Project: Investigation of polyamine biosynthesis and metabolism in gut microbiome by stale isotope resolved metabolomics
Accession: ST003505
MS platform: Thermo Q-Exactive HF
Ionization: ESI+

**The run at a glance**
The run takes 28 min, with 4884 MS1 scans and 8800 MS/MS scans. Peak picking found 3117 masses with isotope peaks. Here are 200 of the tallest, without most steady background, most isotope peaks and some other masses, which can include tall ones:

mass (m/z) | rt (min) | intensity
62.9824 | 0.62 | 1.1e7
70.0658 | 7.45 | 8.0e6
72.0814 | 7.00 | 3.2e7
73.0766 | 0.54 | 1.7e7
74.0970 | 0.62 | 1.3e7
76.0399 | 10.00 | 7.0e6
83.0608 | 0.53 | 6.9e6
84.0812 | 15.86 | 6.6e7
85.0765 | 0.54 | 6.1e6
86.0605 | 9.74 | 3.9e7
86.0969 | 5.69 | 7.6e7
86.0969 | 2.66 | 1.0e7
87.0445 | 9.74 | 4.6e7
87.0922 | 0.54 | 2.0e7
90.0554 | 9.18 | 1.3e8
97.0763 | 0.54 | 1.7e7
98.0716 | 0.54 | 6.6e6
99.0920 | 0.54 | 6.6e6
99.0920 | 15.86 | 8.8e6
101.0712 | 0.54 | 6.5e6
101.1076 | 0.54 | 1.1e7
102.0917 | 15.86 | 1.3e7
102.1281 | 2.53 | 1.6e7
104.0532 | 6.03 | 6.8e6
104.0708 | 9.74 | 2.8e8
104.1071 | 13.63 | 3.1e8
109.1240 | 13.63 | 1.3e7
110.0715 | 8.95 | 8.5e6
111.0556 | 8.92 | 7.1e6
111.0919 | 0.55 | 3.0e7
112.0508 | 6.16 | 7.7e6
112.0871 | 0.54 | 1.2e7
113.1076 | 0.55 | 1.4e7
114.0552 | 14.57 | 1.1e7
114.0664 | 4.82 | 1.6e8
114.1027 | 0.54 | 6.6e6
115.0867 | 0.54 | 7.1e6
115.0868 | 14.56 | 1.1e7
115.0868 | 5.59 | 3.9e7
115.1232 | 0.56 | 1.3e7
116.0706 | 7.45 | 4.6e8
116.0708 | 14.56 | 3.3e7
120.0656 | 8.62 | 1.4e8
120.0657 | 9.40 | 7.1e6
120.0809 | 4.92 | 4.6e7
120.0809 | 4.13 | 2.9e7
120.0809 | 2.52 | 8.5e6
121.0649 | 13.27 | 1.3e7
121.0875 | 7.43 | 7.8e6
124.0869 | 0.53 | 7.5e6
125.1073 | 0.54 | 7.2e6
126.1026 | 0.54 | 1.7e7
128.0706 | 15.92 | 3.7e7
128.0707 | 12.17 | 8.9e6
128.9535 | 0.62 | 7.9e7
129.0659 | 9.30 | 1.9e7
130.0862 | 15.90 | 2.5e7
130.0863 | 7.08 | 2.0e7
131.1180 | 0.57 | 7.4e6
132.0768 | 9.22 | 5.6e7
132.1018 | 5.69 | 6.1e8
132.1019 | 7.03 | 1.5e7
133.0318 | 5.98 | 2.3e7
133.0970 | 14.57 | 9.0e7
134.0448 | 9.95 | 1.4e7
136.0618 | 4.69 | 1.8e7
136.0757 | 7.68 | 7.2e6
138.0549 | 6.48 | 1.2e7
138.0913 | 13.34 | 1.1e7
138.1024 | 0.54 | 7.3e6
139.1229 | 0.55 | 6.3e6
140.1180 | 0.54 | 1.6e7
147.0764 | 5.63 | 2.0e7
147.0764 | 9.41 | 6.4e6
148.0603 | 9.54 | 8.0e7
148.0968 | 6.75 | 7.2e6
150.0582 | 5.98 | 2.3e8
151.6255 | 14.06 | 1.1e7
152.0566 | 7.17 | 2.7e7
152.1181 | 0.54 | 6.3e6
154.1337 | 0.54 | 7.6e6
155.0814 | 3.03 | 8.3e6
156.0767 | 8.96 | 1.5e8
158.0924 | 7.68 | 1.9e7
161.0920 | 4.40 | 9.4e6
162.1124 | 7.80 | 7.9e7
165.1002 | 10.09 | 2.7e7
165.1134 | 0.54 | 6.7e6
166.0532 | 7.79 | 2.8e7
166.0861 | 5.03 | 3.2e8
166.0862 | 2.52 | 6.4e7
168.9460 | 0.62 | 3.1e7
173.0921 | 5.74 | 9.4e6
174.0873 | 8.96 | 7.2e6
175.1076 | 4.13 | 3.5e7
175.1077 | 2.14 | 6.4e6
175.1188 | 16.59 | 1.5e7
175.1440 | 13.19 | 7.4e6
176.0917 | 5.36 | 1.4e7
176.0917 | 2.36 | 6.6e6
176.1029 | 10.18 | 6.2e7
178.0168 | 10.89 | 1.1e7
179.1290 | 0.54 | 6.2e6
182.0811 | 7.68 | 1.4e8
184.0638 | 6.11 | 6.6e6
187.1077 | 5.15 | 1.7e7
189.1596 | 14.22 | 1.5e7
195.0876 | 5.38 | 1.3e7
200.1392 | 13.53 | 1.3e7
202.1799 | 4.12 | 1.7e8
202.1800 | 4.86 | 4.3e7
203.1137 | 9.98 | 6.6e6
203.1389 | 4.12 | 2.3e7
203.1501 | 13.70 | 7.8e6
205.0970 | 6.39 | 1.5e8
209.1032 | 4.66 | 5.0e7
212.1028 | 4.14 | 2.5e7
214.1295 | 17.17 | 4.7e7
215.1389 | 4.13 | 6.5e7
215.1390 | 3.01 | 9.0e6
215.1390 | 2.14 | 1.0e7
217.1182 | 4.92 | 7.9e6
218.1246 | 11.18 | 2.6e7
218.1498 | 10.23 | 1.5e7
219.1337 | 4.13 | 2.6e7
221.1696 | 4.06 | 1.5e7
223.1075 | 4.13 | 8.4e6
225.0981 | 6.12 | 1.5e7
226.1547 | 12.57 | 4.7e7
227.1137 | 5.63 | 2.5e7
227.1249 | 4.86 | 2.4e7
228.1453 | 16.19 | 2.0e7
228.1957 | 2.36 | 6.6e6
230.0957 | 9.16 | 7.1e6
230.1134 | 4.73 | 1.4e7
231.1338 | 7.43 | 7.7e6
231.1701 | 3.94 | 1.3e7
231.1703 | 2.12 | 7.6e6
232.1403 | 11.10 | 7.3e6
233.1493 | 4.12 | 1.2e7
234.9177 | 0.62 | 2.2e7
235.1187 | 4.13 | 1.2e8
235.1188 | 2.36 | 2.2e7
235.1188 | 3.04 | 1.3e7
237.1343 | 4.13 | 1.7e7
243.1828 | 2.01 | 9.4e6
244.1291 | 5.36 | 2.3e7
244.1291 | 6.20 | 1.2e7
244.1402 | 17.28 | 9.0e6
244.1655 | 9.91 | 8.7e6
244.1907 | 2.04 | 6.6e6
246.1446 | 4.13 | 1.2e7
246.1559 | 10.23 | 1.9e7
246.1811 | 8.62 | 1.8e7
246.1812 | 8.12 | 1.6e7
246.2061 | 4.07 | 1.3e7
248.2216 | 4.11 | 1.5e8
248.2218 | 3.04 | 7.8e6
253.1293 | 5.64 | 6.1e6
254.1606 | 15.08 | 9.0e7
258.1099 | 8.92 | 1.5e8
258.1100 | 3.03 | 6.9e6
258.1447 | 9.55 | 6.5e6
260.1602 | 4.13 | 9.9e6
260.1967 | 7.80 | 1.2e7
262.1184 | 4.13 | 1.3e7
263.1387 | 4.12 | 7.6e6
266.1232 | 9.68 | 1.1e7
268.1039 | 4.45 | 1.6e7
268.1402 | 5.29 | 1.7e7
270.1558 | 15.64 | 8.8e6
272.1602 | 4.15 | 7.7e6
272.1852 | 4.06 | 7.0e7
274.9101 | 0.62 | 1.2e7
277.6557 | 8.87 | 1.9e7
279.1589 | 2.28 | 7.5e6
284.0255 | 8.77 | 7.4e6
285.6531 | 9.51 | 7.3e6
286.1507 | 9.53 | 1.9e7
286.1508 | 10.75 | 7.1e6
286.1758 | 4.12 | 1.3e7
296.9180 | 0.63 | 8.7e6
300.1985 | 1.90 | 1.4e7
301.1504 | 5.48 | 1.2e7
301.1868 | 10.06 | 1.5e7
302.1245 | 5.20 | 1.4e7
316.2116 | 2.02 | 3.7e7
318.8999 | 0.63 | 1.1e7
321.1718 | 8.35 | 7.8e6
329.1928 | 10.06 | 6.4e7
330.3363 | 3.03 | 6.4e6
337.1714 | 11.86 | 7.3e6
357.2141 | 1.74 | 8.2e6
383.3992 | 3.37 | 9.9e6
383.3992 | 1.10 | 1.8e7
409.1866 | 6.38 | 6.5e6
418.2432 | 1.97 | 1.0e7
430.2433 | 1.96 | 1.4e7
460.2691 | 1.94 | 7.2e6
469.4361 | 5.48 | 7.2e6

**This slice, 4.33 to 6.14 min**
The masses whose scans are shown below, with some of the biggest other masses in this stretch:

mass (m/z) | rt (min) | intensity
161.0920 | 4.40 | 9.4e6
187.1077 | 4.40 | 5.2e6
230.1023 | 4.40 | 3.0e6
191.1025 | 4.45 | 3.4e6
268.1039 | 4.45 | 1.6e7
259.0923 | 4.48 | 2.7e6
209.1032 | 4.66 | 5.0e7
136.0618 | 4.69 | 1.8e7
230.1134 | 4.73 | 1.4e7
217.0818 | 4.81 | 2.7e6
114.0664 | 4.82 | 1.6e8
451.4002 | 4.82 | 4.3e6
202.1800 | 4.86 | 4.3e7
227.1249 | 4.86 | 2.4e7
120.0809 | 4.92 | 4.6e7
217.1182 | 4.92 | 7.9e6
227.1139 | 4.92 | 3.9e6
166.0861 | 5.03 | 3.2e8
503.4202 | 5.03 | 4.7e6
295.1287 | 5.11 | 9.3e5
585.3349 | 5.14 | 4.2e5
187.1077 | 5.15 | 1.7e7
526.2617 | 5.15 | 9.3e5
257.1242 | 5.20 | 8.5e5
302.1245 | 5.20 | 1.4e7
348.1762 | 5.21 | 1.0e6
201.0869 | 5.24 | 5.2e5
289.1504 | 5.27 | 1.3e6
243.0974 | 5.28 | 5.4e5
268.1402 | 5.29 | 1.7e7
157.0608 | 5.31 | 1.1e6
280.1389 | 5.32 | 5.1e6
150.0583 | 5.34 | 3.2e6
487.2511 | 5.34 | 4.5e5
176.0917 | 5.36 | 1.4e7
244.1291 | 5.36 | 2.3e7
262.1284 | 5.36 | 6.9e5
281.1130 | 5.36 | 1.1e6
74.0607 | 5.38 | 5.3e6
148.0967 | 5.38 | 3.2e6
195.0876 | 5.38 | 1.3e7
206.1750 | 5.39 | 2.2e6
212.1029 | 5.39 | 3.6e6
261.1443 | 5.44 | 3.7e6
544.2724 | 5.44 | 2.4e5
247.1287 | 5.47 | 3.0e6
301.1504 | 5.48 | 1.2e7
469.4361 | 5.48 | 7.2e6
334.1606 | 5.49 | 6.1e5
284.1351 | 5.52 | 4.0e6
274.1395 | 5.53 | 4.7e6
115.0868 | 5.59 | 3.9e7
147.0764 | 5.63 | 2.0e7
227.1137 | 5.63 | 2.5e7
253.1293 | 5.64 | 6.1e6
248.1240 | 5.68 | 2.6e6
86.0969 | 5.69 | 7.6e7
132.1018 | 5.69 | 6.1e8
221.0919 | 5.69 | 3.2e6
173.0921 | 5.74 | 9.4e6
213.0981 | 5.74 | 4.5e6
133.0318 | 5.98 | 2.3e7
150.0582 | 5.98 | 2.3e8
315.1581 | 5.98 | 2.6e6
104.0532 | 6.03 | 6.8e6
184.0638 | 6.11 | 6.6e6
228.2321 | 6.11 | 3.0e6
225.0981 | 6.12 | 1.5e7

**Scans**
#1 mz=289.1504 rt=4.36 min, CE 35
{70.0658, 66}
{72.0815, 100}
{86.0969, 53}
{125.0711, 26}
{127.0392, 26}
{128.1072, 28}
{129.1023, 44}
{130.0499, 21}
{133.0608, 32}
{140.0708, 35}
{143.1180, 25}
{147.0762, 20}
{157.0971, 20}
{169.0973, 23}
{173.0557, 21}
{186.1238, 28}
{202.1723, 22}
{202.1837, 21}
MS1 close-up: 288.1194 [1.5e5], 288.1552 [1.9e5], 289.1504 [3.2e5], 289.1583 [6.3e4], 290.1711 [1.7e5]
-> Best ion formula, uncertain: C11H21N4O5+. Confidence 0.58.
Assigned peaks:
  m/z 70.0658 C4H8N+
  m/z 72.0815 C4H10N+
  m/z 86.0969 C5H12N+
  m/z 125.0711 C6H9N2O+
  m/z 127.0392 C6H7O3+
  m/z 128.1072 C7H14NO+
  m/z 129.1023 C6H13N2O+
  m/z 130.0499 C5H8NO3+
  m/z 133.0608 C4H9N2O3+
  m/z 140.0708 C7H10NO2+
  m/z 143.1180 C7H15N2O+
  m/z 147.0762 C5H11N2O3+
  m/z 157.0971 C7H13N2O2+
  m/z 169.0973 C8H13N2O2+
  m/z 173.0557 C6H9N2O4+
  m/z 186.1238 C8H16N3O2+
Candidates for C11H20N4O5 [M+H]+, with the chance of each:
  Val-Gly-Asn, CC(C)C(N)C(=O)NCC(=O)NC(CC(N)=O)C(=O)O 0.08
  Gly-Val-Asn, CC(C)C(NC(=O)CN)C(=O)NC(CC(N)=O)C(=O)O 0.07
  none of these 0.85

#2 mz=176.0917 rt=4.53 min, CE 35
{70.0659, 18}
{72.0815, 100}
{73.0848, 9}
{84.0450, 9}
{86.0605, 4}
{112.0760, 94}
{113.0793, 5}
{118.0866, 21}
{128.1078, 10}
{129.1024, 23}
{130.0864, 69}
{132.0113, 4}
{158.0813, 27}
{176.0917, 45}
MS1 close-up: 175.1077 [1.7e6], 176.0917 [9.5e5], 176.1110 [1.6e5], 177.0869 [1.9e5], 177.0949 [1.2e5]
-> C7H14NO4+; most likely C7H13NO4 as [M+H]+. No structure assigned. Confidence 0.97. Likely class: Carboxylic acids and derivatives.
Assigned peaks:
  m/z 70.0659 C4H8N+
  m/z 72.0815 C4H10N+
  m/z 84.0450 C4H6NO+
  m/z 86.0605 C4H8NO+
  m/z 112.0760 C6H10NO+
  m/z 118.0866 C5H12NO2+
  m/z 130.0864 C6H12NO2+
  m/z 158.0813 C7H12NO3+
  m/z 176.0917 C7H14NO4+ precursor

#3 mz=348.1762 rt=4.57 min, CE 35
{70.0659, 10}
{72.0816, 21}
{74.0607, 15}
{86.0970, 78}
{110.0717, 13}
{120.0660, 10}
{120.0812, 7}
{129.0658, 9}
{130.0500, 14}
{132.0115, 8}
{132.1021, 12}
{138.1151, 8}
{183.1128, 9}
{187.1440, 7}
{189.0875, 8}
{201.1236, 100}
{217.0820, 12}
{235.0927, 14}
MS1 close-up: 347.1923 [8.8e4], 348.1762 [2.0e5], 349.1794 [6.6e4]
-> C14H26N3O7+; most likely C14H25N3O7 as [M+H]+. No structure assigned. Confidence 0.97. Likely class: Polypeptides.
Assigned peaks:
  m/z 70.0659 C4H8N+
  m/z 72.0816 C4H10N+
  m/z 74.0607 C3H8NO+
  m/z 86.0970 C5H12N+
  m/z 110.0717 C5H8N3+
  m/z 120.0660 C4H10NO3+
  m/z 120.0812 C8H10N+
  m/z 129.0658 C5H9N2O2+
  m/z 130.0500 C5H8NO3+
  m/z 132.1021 C6H14NO2+
  m/z 183.1128 C9H15N2O2+
  m/z 187.1440 C9H19N2O2+
  m/z 189.0875 C7H13N2O4+
  m/z 201.1236 C9H17N2O3+
  m/z 217.0820 C8H13N2O5+
  m/z 235.0927 C8H15N2O6+

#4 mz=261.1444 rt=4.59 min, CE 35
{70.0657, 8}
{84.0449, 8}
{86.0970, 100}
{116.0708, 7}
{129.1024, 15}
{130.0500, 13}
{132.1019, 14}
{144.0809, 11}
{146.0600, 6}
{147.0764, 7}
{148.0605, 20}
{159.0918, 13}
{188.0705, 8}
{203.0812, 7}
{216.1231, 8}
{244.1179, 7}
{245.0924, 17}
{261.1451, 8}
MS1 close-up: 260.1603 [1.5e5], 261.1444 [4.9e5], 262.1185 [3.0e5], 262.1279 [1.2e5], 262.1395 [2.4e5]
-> C11H21N2O5+; most likely C11H20N2O5 as [M+H]+. No structure assigned. Confidence 0.96. Likely class: Carboxylic acids and derivatives.
Assigned peaks:
  m/z 70.0657 C4H8N+
  m/z 84.0449 C4H6NO+
  m/z 86.0970 C5H12N+
  m/z 116.0708 C5H10NO2+
  m/z 129.1024 C6H13N2O+
  m/z 130.0500 C5H8NO3+
  m/z 132.1019 C6H14NO2+
  m/z 144.0809 C10H10N+
  m/z 146.0600 C9H8NO+
  m/z 147.0764 C5H11N2O3+
  m/z 148.0605 C5H10NO4+
  m/z 159.0918 C10H11N2+
  m/z 216.1231 C10H18NO4+
  m/z 244.1179 C11H18NO5+
  m/z 261.1451 C11H21N2O5+ precursor
Candidates for C11H20N2O5 [M+H]+, with the chance of each:
  Leu-Glu, CC(C)CC(N)C(=O)NC(CCC(=O)O)C(=O)O 0.07
  gamma-Glutamylleucine, CC(C)CC(NC(=O)CCC(N)C(=O)O)C(=O)O 0.03
  none of these 0.90

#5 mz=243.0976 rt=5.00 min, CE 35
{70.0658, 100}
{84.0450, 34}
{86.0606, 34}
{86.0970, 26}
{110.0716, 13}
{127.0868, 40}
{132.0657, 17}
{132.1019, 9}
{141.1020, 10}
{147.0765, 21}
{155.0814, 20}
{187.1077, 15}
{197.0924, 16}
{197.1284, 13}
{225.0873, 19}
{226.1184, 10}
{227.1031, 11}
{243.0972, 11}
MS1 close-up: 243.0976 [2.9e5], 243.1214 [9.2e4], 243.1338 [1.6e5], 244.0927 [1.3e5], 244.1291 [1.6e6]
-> Composition C10H15N2O5+; not identified further. Confidence 0.96.
Assigned peaks:
  m/z 70.0658 C4H8N+
  m/z 84.0450 C4H6NO+
  m/z 86.0606 C4H8NO+
  m/z 86.0970 C5H12N+
  m/z 127.0868 C6H11N2O+
  m/z 132.0657 C5H10NO3+
  m/z 141.1020 C7H13N2O+
  m/z 147.0765 C5H11N2O3+
  m/z 155.0814 C7H11N2O2+
  m/z 187.1077 C8H15N2O3+
  m/z 197.0924 C9H13N2O3+
  m/z 225.0873 C10H13N2O4+
  m/z 243.0972 C10H15N2O5+ precursor

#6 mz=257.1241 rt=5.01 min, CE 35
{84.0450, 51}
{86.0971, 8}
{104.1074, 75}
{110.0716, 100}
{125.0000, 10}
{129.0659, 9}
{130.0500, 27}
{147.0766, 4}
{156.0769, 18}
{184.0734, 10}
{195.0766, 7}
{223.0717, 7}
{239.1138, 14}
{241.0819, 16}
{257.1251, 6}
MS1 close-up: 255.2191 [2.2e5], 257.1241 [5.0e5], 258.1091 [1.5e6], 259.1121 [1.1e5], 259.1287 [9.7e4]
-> C10H17N4O4+; most likely C10H16N4O4 as [M+H]+. No structure assigned. Confidence 0.89.
Assigned peaks:
  m/z 84.0450 C4H6NO+
  m/z 86.0971 C5H12N+
  m/z 104.1074 C5H14NO+
  m/z 110.0716 C5H8N3+
  m/z 129.0659 C5H9N2O2+
  m/z 130.0500 C5H8NO3+
  m/z 147.0766 C5H11N2O3+
  m/z 156.0769 C6H10N3O2+
  m/z 195.0766 C9H11N2O3+
  m/z 239.1138 C10H15N4O3+
  m/z 257.1251 C10H17N4O4+ precursor
Candidates for C10H16N4O4 [M+H]+, with the chance of each:
  Histidylthreonine, CC(O)C(NC(=O)C(N)Cc1c[nH]cn1)C(=O)O 0.44
  none of these 0.56

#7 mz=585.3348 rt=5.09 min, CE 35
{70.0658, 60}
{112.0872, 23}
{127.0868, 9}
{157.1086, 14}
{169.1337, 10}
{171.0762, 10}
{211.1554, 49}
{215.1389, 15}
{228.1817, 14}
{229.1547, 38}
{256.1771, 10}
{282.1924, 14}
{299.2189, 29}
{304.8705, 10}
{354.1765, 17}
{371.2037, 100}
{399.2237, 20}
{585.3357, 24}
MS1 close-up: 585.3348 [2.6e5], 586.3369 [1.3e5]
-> C25H45N8O8+; most likely C25H44N8O8 as [M+H]+. No structure assigned. Confidence 0.90.
Assigned peaks:
  m/z 70.0658 C4H8N+
  m/z 112.0872 C5H10N3+
  m/z 127.0868 C6H11N2O+
  m/z 157.1086 C6H13N4O+
  m/z 169.1337 C9H17N2O+
  m/z 171.0762 C7H11N2O3+
  m/z 211.1554 C10H19N4O+
  m/z 215.1389 C10H19N2O3+
  m/z 228.1817 C10H22N5O+
  m/z 229.1547 C11H21N2O3+
  m/z 256.1771 C11H22N5O2+
  m/z 299.2189 C13H27N6O2+
  m/z 371.2037 C15H27N6O5+
  m/z 585.3357 C25H45N8O8+ precursor
Candidates for C25H44N8O8 [M+H]+, with the chance of each:
  CC(C)C(NC(=O)C1CCCN1C(=O)C(CC(=O)O)NC(=O)C(NC(=O)C(N)CCCNC(=N)N)C(C)C)C(=O)O (in silico) 0.16
  none of these 0.84

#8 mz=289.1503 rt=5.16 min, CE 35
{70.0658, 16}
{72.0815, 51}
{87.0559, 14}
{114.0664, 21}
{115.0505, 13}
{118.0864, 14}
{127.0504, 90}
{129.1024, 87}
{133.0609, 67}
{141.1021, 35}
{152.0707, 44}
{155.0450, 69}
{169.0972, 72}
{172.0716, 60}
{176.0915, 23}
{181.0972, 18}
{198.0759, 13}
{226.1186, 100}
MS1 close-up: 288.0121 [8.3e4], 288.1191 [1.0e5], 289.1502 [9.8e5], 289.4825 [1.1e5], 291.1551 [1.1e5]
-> C11H21N4O5+; most likely C11H20N4O5 as [M+H]+. No structure assigned. Confidence 0.98.
Assigned peaks:
  m/z 70.0658 C4H8N+
  m/z 72.0815 C4H10N+
  m/z 87.0559 C3H7N2O+
  m/z 114.0664 C4H8N3O+
  m/z 115.0505 C4H7N2O2+
  m/z 118.0864 C5H12NO2+
  m/z 127.0504 C5H7N2O2+
  m/z 129.1024 C6H13N2O+
  m/z 133.0609 C4H9N2O3+
  m/z 141.1021 C7H13N2O+
  m/z 152.0707 C8H10NO2+
  m/z 155.0450 C6H7N2O3+
  m/z 169.0972 C8H13N2O2+
  m/z 172.0716 C6H10N3O3+
  m/z 176.0915 C7H14NO4+
  m/z 181.0972 C9H13N2O2+
  m/z 198.0759 C9H12NO4+
  m/z 226.1186 C10H16N3O3+
Candidates for C11H20N4O5 [M+H]+, with the chance of each:
  Gly-Asn-Val, CC(C)C(NC(=O)C(CC(N)=O)NC(=O)CN)C(=O)O 0.49
  none of these 0.51

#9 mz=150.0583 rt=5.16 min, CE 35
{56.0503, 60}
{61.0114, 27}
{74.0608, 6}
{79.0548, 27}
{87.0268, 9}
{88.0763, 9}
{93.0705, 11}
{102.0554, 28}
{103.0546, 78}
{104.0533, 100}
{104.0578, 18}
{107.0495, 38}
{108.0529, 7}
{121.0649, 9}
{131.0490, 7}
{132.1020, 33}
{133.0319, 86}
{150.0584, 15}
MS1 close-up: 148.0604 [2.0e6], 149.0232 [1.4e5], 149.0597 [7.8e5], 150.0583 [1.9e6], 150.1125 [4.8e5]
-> [M+H]+ of C5H11NO2S, probably Methionine, CSCCC(N)C(=O)O. Confidence 0.83.
Assigned peaks:
  m/z 56.0503 C3H6N+
  m/z 61.0114 C2H5S+
  m/z 74.0608 C3H8NO+
  m/z 87.0268 C4H7S+
  m/z 88.0763 C4H10NO+
  m/z 102.0554 C4H8NO2+
  m/z 104.0533 C4H10NS+
  m/z 133.0319 C5H9O2S+
  m/z 150.0584 C5H12NO2S+ precursor
Candidates for C5H11NO2S [M+H]+, with the chance of each:
  Methionine, CSCCC(N)C(=O)O 0.83
  none of these 0.17

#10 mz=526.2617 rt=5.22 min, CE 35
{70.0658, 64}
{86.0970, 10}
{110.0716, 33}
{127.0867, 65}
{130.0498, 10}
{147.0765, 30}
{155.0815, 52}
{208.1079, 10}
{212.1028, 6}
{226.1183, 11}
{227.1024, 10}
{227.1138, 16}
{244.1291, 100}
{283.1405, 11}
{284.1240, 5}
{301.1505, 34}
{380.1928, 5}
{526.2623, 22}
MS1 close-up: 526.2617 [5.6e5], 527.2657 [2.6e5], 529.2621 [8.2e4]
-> C22H36N7O8+; most likely C22H35N7O8 as [M+H]+. No structure assigned. Confidence 0.99.
Assigned peaks:
  m/z 70.0658 C4H8N+
  m/z 86.0970 C5H12N+
  m/z 110.0716 C5H8N3+
  m/z 127.0867 C6H11N2O+
  m/z 130.0498 C5H8NO3+
  m/z 147.0765 C5H11N2O3+
  m/z 155.0815 C7H11N2O2+
  m/z 208.1079 C10H14N3O2+
  m/z 212.1028 C9H14N3O3+
  m/z 226.1183 C10H16N3O3+
  m/z 227.1024 C10H15N2O4+
  m/z 244.1291 C10H18N3O4+
  m/z 284.1240 C12H18N3O5+
  m/z 380.1928 C17H26N5O5+
  m/z 526.2623 C22H36N7O8+ precursor

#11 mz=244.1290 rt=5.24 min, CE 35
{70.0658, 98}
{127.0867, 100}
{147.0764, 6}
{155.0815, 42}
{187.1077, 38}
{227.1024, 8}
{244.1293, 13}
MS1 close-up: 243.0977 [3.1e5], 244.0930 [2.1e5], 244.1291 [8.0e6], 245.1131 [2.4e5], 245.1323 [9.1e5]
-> Composition C10H18N3O4+; not identified further. Confidence 1.00.
Assigned peaks:
  m/z 70.0658 C4H8N+
  m/z 127.0867 C6H11N2O+
  m/z 147.0764 C5H11N2O3+
  m/z 155.0815 C7H11N2O2+
  m/z 187.1077 C8H15N2O3+
  m/z 227.1024 C10H15N2O4+
  m/z 244.1293 C10H18N3O4+ precursor

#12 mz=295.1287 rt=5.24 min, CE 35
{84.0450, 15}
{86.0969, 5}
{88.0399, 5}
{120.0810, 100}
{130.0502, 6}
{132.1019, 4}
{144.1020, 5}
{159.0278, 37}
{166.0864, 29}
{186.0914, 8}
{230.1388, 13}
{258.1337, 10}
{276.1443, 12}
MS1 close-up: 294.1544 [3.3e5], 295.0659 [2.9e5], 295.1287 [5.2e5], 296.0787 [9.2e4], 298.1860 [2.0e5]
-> Best structure, with high confidence: Glutamylphenylalanine, NC(CCC(=O)NC(Cc1ccccc1)C(=O)O)C(=O)O (C14H18N2O5, [M+H]+). Confidence 1.00.
Assigned peaks:
  m/z 84.0450 C4H6NO+
  m/z 86.0969 C5H12N+
  m/z 88.0399 C3H6NO2+
  m/z 120.0810 C8H10N+ phenylalanine immonium
  m/z 130.0502 C5H8NO3+
  m/z 132.1019 C6H14NO2+
  m/z 144.1020 C7H14NO2+
  m/z 166.0864 C9H12NO2+
  m/z 186.0914 C12H12NO+
Candidates for C14H18N2O5 [M+H]+, with the chance of each:
  Glutamylphenylalanine, NC(CCC(=O)NC(Cc1ccccc1)C(=O)O)C(=O)O 1.00
  none of these 0.00

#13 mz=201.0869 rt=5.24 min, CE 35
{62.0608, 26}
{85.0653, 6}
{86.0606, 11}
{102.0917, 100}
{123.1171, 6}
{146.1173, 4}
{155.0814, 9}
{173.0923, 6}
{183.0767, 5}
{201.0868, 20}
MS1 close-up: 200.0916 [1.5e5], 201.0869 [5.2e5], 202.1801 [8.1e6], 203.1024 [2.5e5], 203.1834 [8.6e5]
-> Composition C8H13N2O4+; not identified further. Confidence 0.95.
Assigned peaks:
  m/z 62.0608 C2H8NO+
  m/z 85.0653 C5H9O+
  m/z 86.0606 C4H8NO+
  m/z 102.0917 C5H12NO+
  m/z 155.0814 C7H11N2O2+
  m/z 173.0923 C7H13N2O3+
  m/z 183.0767 C8H11N2O3+
  m/z 201.0868 C8H13N2O4+ precursor

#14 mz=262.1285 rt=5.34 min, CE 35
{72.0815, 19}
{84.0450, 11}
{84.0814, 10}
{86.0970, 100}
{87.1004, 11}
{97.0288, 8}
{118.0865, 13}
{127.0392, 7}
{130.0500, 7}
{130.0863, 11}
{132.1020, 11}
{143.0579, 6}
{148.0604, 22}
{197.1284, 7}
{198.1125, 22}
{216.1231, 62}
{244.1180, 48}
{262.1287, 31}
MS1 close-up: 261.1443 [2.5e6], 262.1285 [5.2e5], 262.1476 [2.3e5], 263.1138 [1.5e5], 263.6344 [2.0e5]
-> Best ion formula, uncertain: C11H20NO6+. This spectrum alone may not be enough to confirm it. Confidence 0.78.
Assigned peaks:
  m/z 72.0815 C4H10N+
  m/z 84.0450 C4H6NO+
  m/z 84.0814 C5H10N+
  m/z 86.0970 C5H12N+
  m/z 97.0288 C5H5O2+
  m/z 118.0865 C5H12NO2+
  m/z 127.0392 C6H7O3+
  m/z 130.0500 C5H8NO3+
  m/z 130.0863 C6H12NO2+
  m/z 132.1020 C6H14NO2+
  m/z 148.0604 C5H10NO4+
  m/z 198.1125 C10H16NO3+
  m/z 216.1231 C10H18NO4+
  m/z 244.1180 C11H18NO5+
  m/z 262.1287 C11H20NO6+ precursor

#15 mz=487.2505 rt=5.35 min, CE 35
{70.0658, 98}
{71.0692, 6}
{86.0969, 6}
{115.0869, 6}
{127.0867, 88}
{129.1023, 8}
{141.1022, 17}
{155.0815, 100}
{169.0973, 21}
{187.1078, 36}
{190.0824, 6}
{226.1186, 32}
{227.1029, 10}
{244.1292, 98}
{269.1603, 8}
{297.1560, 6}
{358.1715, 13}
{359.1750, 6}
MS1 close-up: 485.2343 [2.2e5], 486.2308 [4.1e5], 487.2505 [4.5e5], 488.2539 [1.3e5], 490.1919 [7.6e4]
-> Best ion formula, uncertain: C20H35N6O8+. Confidence 0.74.
Assigned peaks:
  m/z 70.0658 C4H8N+
  m/z 86.0969 C5H12N+
  m/z 115.0869 C5H11N2O+
  m/z 127.0867 C6H11N2O+
  m/z 129.1023 C6H13N2O+
  m/z 141.1022 C7H13N2O+
  m/z 155.0815 C7H11N2O2+
  m/z 169.0973 C8H13N2O2+
  m/z 187.1078 C8H15N2O3+
  m/z 190.0824 C6H12N3O4+
  m/z 226.1186 C10H16N3O3+
  m/z 227.1029 C10H15N2O4+
  m/z 244.1292 C10H18N3O4+
  m/z 269.1603 C11H25O7+

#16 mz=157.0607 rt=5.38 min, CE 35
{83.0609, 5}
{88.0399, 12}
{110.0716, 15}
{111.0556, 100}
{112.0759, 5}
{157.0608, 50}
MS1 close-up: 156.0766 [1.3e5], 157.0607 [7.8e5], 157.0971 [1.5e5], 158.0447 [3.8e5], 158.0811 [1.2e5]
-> [M+H]+ of C6H8N2O3, probably O=C(O)C(O)Cc1c[nH]cn1. Confidence 0.74.
Assigned peaks:
  m/z 83.0609 C4H7N2+
  m/z 88.0399 C3H6NO2+
  m/z 111.0556 C5H7N2O+
  m/z 157.0608 C6H9N2O3+ precursor
Candidates for C6H8N2O3 [M+H]+, with the chance of each:
  O=C(O)C(O)Cc1c[nH]cn1 0.74
  none of these 0.26

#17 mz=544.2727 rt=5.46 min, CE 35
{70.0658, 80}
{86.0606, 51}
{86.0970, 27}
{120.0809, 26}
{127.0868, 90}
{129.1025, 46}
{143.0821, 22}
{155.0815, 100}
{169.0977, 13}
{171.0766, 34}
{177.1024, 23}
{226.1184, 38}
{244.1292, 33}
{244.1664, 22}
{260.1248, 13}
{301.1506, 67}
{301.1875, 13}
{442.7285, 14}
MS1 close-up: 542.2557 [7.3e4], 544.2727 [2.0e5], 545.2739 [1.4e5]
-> By mass alone: 171.0766 C7H11N2O3+, 169.0977 C8H13N2O2+, 155.0815 C7H11N2O2+, 143.0821 C6H11N2O2+, 129.1025 C6H13N2O+, 127.0868 C6H11N2O+, 120.0809 C8H10N+, 86.0970 C5H12N+, 86.0606 C4H8NO+. Possible markers: 120.0809 (phenylalanine immonium), 86.0970 (leucine or isoleucine immonium).

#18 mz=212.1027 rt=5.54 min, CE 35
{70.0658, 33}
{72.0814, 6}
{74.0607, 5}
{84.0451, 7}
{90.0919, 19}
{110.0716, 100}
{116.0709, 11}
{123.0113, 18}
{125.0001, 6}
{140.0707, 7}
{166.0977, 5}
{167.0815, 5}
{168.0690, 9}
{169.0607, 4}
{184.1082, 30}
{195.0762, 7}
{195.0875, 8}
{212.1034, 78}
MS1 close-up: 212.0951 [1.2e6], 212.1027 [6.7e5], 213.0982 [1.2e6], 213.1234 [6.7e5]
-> Candidate ion formulas, none certain: C9H14N3O3+ 0.96. The first would be C9H13N3O3 as [M+H]+. Assuming C9H14N3O3+: assigned product ions: 195.0762 C9H11N2O3+, 184.1082 C8H14N3O2+, 169.0607 C7H9N2O3+, 167.0815 C8H11N2O2+, 166.0977 C8H12N3O+, 140.0707 C7H10NO2+, 116.0709 C5H10NO2+, 110.0716 C5H8N3+, 84.0451 C4H6NO+, 74.0607 C3H8NO+, 72.0814 C4H10N+, 70.0658 C4H8N+. The spectrum may be mixed.

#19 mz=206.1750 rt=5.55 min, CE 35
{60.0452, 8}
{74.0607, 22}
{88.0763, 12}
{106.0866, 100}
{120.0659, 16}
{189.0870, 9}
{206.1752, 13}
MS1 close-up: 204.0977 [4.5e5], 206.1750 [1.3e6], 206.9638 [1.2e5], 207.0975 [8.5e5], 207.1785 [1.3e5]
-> C10H24NO3+; most likely C10H23NO3 as [M+H]+. No structure assigned. Confidence 0.71.
Assigned peaks:
  m/z 60.0452 C2H6NO+
  m/z 74.0607 C3H8NO+
  m/z 88.0763 C4H10NO+
  m/z 106.0866 C4H12NO2+
  m/z 120.0659 C4H10NO3+
  m/z 206.1752 C10H24NO3+ precursor
Candidates for C10H23NO3 [M+H]+, with the chance of each:
  1-[bis(2-hydroxyethyl)amino]hexan-1-ol, CCCCCC(O)N(CCO)CCO 0.18
  2-[bis(2-hydroxyethyl)amino]-2-ethylbutan-1-ol, CCC(CC)(CO)N(CCO)CCO 0.17
  none of these 0.65

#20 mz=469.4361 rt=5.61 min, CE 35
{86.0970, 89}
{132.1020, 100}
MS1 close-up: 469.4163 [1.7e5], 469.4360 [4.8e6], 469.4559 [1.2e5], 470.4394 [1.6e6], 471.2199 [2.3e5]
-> Best ion formula, uncertain: C28H57N2O3+. Confidence 0.87. Likely class: Carboxylic acids and derivatives.
Assigned peaks:
  m/z 86.0970 C5H12N+
  m/z 132.1020 C6H14NO2+

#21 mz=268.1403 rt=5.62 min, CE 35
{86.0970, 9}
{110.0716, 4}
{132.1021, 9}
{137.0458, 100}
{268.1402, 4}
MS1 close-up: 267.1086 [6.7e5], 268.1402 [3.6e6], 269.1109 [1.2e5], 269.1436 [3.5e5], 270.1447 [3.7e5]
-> C11H18N5O3+; most likely C11H17N5O3 as [M+H]+. No structure assigned. This scan alone may not settle the call. Confidence 0.83.
Assigned peaks:
  m/z 86.0970 C5H12N+
  m/z 110.0716 C5H8N3+
  m/z 132.1021 C6H14NO2+
  m/z 137.0458 C5H5N4O+
  m/z 268.1402 C11H18N5O3+ precursor

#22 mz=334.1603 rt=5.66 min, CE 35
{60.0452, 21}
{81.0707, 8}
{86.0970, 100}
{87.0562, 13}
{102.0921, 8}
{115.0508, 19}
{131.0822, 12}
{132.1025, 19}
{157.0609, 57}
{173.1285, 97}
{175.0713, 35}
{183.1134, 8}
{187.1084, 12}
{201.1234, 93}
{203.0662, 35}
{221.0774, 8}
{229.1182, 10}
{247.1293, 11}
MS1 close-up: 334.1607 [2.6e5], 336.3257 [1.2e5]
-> Tentatively Ser-Asp-Ile, CCC(C)C(NC(=O)C(CC(=O)O)NC(=O)C(N)CO)C(=O)O or a related isomer (C13H23N3O7, [M+H]+). Confidence 0.51.
Assigned peaks:
  m/z 60.0452 C2H6NO+
  m/z 81.0707 C6H9+
  m/z 86.0970 C5H12N+
  m/z 87.0562 C3H7N2O+
  m/z 102.0921 C5H12NO+
  m/z 115.0508 C4H7N2O2+
  m/z 131.0822 C5H11N2O2+
  m/z 132.1025 C6H14NO2+
  m/z 157.0609 C6H9N2O3+
  m/z 173.1285 C8H17N2O2+
  m/z 175.0713 C6H11N2O4+
  m/z 183.1134 C9H15N2O2+
  m/z 187.1084 C8H15N2O3+
  m/z 201.1234 C9H17N2O3+
  m/z 203.0662 C7H11N2O5+
  m/z 221.0774 C7H13N2O6+
  m/z 229.1182 C10H17N2O4+
  m/z 247.1293 C10H19N2O5+

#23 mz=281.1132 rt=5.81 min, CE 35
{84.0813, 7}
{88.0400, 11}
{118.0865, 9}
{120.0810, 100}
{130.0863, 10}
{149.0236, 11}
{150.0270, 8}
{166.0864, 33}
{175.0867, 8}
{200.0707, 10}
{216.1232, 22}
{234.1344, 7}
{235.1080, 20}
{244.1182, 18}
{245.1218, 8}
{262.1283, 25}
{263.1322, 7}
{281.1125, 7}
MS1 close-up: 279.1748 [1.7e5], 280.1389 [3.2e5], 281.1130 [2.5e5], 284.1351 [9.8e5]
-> [M+H]+ of C13H16N2O5; probably Asp-Phe, NC(CC(=O)O)C(=O)NC(Cc1ccccc1)C(=O)O or a near isomer. Confidence 0.76.
Assigned peaks:
  m/z 84.0813 C5H10N+
  m/z 88.0400 C3H6NO2+
  m/z 118.0865 C5H12NO2+
  m/z 120.0810 C8H10N+
  m/z 130.0863 C6H12NO2+
  m/z 149.0236 C8H5O3+
  m/z 166.0864 C9H12NO2+
  m/z 175.0867 C10H11N2O+
  m/z 200.0707 C12H10NO2+
  m/z 235.1080 C12H15N2O3+
  m/z 281.1125 C13H17N2O5+ precursor
Candidates for C13H16N2O5 [M+H]+, with the chance of each:
  Asp-Phe, NC(CC(=O)O)C(=O)NC(Cc1ccccc1)C(=O)O 0.13
  none of these 0.87

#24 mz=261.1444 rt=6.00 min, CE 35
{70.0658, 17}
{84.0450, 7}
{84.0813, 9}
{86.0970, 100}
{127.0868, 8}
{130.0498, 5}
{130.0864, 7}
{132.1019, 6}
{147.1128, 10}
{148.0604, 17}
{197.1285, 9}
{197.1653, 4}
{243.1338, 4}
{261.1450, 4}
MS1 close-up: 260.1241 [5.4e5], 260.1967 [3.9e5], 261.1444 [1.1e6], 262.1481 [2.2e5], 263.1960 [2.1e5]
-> Tentative: Leu-Glu (C11H20N2O5, [M+H]+), CC(C)CC(N)C(=O)NC(CCC(=O)O)C(=O)O, or a close isomer.
Assigned peaks:
  m/z 70.0658 C4H8N+
  m/z 84.0450 C4H6NO+
  m/z 84.0813 C5H10N+
  m/z 86.0970 C5H12N+
  m/z 130.0498 C5H8NO3+
  m/z 130.0864 C6H12NO2+
  m/z 147.1128 C6H15N2O2+
  m/z 148.0604 C5H10NO4+
  m/z 243.1338 C11H19N2O4+
  m/z 261.1450 C11H21N2O5+ precursor

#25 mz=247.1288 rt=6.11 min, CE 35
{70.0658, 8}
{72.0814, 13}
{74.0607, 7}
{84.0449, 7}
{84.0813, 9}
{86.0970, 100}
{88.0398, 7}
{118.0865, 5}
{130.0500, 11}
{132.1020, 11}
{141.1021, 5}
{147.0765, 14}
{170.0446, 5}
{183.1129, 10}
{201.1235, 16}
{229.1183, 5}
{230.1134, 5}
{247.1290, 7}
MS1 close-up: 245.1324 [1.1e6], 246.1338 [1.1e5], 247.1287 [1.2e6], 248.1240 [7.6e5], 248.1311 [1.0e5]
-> C10H19N2O5+; most likely C10H18N2O5 as [M+H]+. No structure assigned. Confidence 1.00. Likely class: Carboxylic acids and derivatives.
Assigned peaks:
  m/z 70.0658 C4H8N+
  m/z 72.0814 C4H10N+
  m/z 74.0607 C3H8NO+
  m/z 84.0449 C4H6NO+
  m/z 84.0813 C5H10N+
  m/z 86.0970 C5H12N+
  m/z 88.0398 C3H6NO2+
  m/z 118.0865 C5H12NO2+
  m/z 130.0500 C5H8NO3+
  m/z 132.1020 C6H14NO2+
  m/z 141.1021 C7H13N2O+
  m/z 147.0765 C5H11N2O3+
  m/z 170.0446 C7H8NO4+
  m/z 183.1129 C9H15N2O2+
  m/z 201.1235 C9H17N2O3+
  m/z 229.1183 C10H17N2O4+
  m/z 247.1290 C10H19N2O5+ precursor
Candidates for C10H18N2O5 [M+H]+, with the chance of each:
  Asp-Ile, CCC(C)C(NC(=O)C(N)CC(=O)O)C(=O)O 0.14
  aspartylleucine, CC(C)CC(NC(=O)C(N)CC(=O)O)C(=O)O 0.04
  none of these 0.82

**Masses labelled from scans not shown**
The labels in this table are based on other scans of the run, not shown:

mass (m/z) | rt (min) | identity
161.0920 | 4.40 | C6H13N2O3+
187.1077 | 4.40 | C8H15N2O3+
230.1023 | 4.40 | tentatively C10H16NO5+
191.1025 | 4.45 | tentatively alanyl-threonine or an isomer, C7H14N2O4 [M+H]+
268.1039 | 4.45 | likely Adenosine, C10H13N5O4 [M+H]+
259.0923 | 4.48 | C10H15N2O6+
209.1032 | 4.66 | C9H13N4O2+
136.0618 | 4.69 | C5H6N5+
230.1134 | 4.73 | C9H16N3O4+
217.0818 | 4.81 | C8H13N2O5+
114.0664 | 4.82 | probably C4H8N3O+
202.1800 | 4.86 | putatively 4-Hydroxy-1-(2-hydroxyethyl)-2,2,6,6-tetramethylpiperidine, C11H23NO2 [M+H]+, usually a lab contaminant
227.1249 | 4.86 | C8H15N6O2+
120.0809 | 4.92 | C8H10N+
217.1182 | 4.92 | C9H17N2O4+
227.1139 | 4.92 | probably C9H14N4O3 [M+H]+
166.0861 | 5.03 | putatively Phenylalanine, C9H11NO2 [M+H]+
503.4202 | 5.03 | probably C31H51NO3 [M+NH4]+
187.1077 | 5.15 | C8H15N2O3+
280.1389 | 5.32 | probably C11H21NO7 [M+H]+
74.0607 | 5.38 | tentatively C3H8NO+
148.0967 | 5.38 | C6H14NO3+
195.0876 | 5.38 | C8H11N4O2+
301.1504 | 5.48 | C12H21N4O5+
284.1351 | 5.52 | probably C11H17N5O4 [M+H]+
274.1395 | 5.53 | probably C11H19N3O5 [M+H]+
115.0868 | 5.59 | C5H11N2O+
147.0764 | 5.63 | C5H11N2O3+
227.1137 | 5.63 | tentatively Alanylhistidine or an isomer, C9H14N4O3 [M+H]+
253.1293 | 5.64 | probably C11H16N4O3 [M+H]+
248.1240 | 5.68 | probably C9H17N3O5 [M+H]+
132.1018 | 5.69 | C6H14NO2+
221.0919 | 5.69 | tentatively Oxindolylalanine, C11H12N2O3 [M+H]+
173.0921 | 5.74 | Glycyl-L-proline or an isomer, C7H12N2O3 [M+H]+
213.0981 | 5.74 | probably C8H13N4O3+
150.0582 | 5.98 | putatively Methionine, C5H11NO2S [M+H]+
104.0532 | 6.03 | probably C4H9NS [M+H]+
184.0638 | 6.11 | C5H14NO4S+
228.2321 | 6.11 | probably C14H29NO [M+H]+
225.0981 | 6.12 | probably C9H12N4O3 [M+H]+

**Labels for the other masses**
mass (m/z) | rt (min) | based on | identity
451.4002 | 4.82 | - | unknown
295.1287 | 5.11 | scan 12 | Glutamylphenylalanine, C14H18N2O5 [M+H]+
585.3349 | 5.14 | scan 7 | probably C25H44N8O8 [M+H]+
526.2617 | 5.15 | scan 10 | probably C22H35N7O8 [M+H]+
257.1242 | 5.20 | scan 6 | probably C10H16N4O4 [M+H]+
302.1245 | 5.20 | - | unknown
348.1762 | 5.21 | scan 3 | probably C14H25N3O7 [M+H]+
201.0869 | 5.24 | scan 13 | C8H13N2O4+
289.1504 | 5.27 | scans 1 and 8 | probably C11H20N4O5 [M+H]+
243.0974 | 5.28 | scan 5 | C10H15N2O5+
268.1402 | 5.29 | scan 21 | probably C11H17N5O3 [M+H]+
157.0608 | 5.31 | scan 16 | likely O=C(O)C(O)Cc1c[nH]cn1, C6H8N2O3 [M+H]+
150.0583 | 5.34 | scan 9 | likely Methionine, C5H11NO2S [M+H]+
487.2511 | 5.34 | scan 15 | tentatively C20H35N6O8+
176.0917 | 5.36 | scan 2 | probably C7H13NO4 [M+H]+
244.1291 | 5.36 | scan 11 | C10H18N3O4+
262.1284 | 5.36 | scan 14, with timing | probably [M+H-H2O]+ of the molecule that gives 280.1389 (C11H21NO7)
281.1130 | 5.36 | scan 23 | likely Asp-Phe or an isomer, C13H16N2O5 [M+H]+
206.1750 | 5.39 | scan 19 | probably C10H23NO3 [M+H]+
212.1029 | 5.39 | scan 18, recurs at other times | unknown (perhaps background, or a peak's tail)
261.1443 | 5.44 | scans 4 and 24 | tentatively Leu-Glu or an isomer, C11H20N2O5 [M+H]+
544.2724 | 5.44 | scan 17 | unknown
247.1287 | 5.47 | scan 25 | probably C10H18N2O5 [M+H]+
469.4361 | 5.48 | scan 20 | tentatively C28H57N2O3+
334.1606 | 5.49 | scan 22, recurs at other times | tentatively Ser-Asp-Ile or an isomer, C13H23N3O7 [M+H]+ (perhaps background, or a peak's tail)
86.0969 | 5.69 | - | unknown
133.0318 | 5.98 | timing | probably [M+H-NH3]+ of the molecule that gives 150.0582 (putatively Methionine)
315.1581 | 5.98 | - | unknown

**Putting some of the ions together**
- At 5.32 min, 2 masses probably come from one molecule, C11H21NO7: 280.1389 [M+H]+ and 262.1284 [M+H-H2O]+.
- At 5.98 min, 2 masses probably come from one molecule, putatively Methionine (C5H11NO2S): 150.0582 [M+H]+ and 133.0318 [M+H-NH3]+.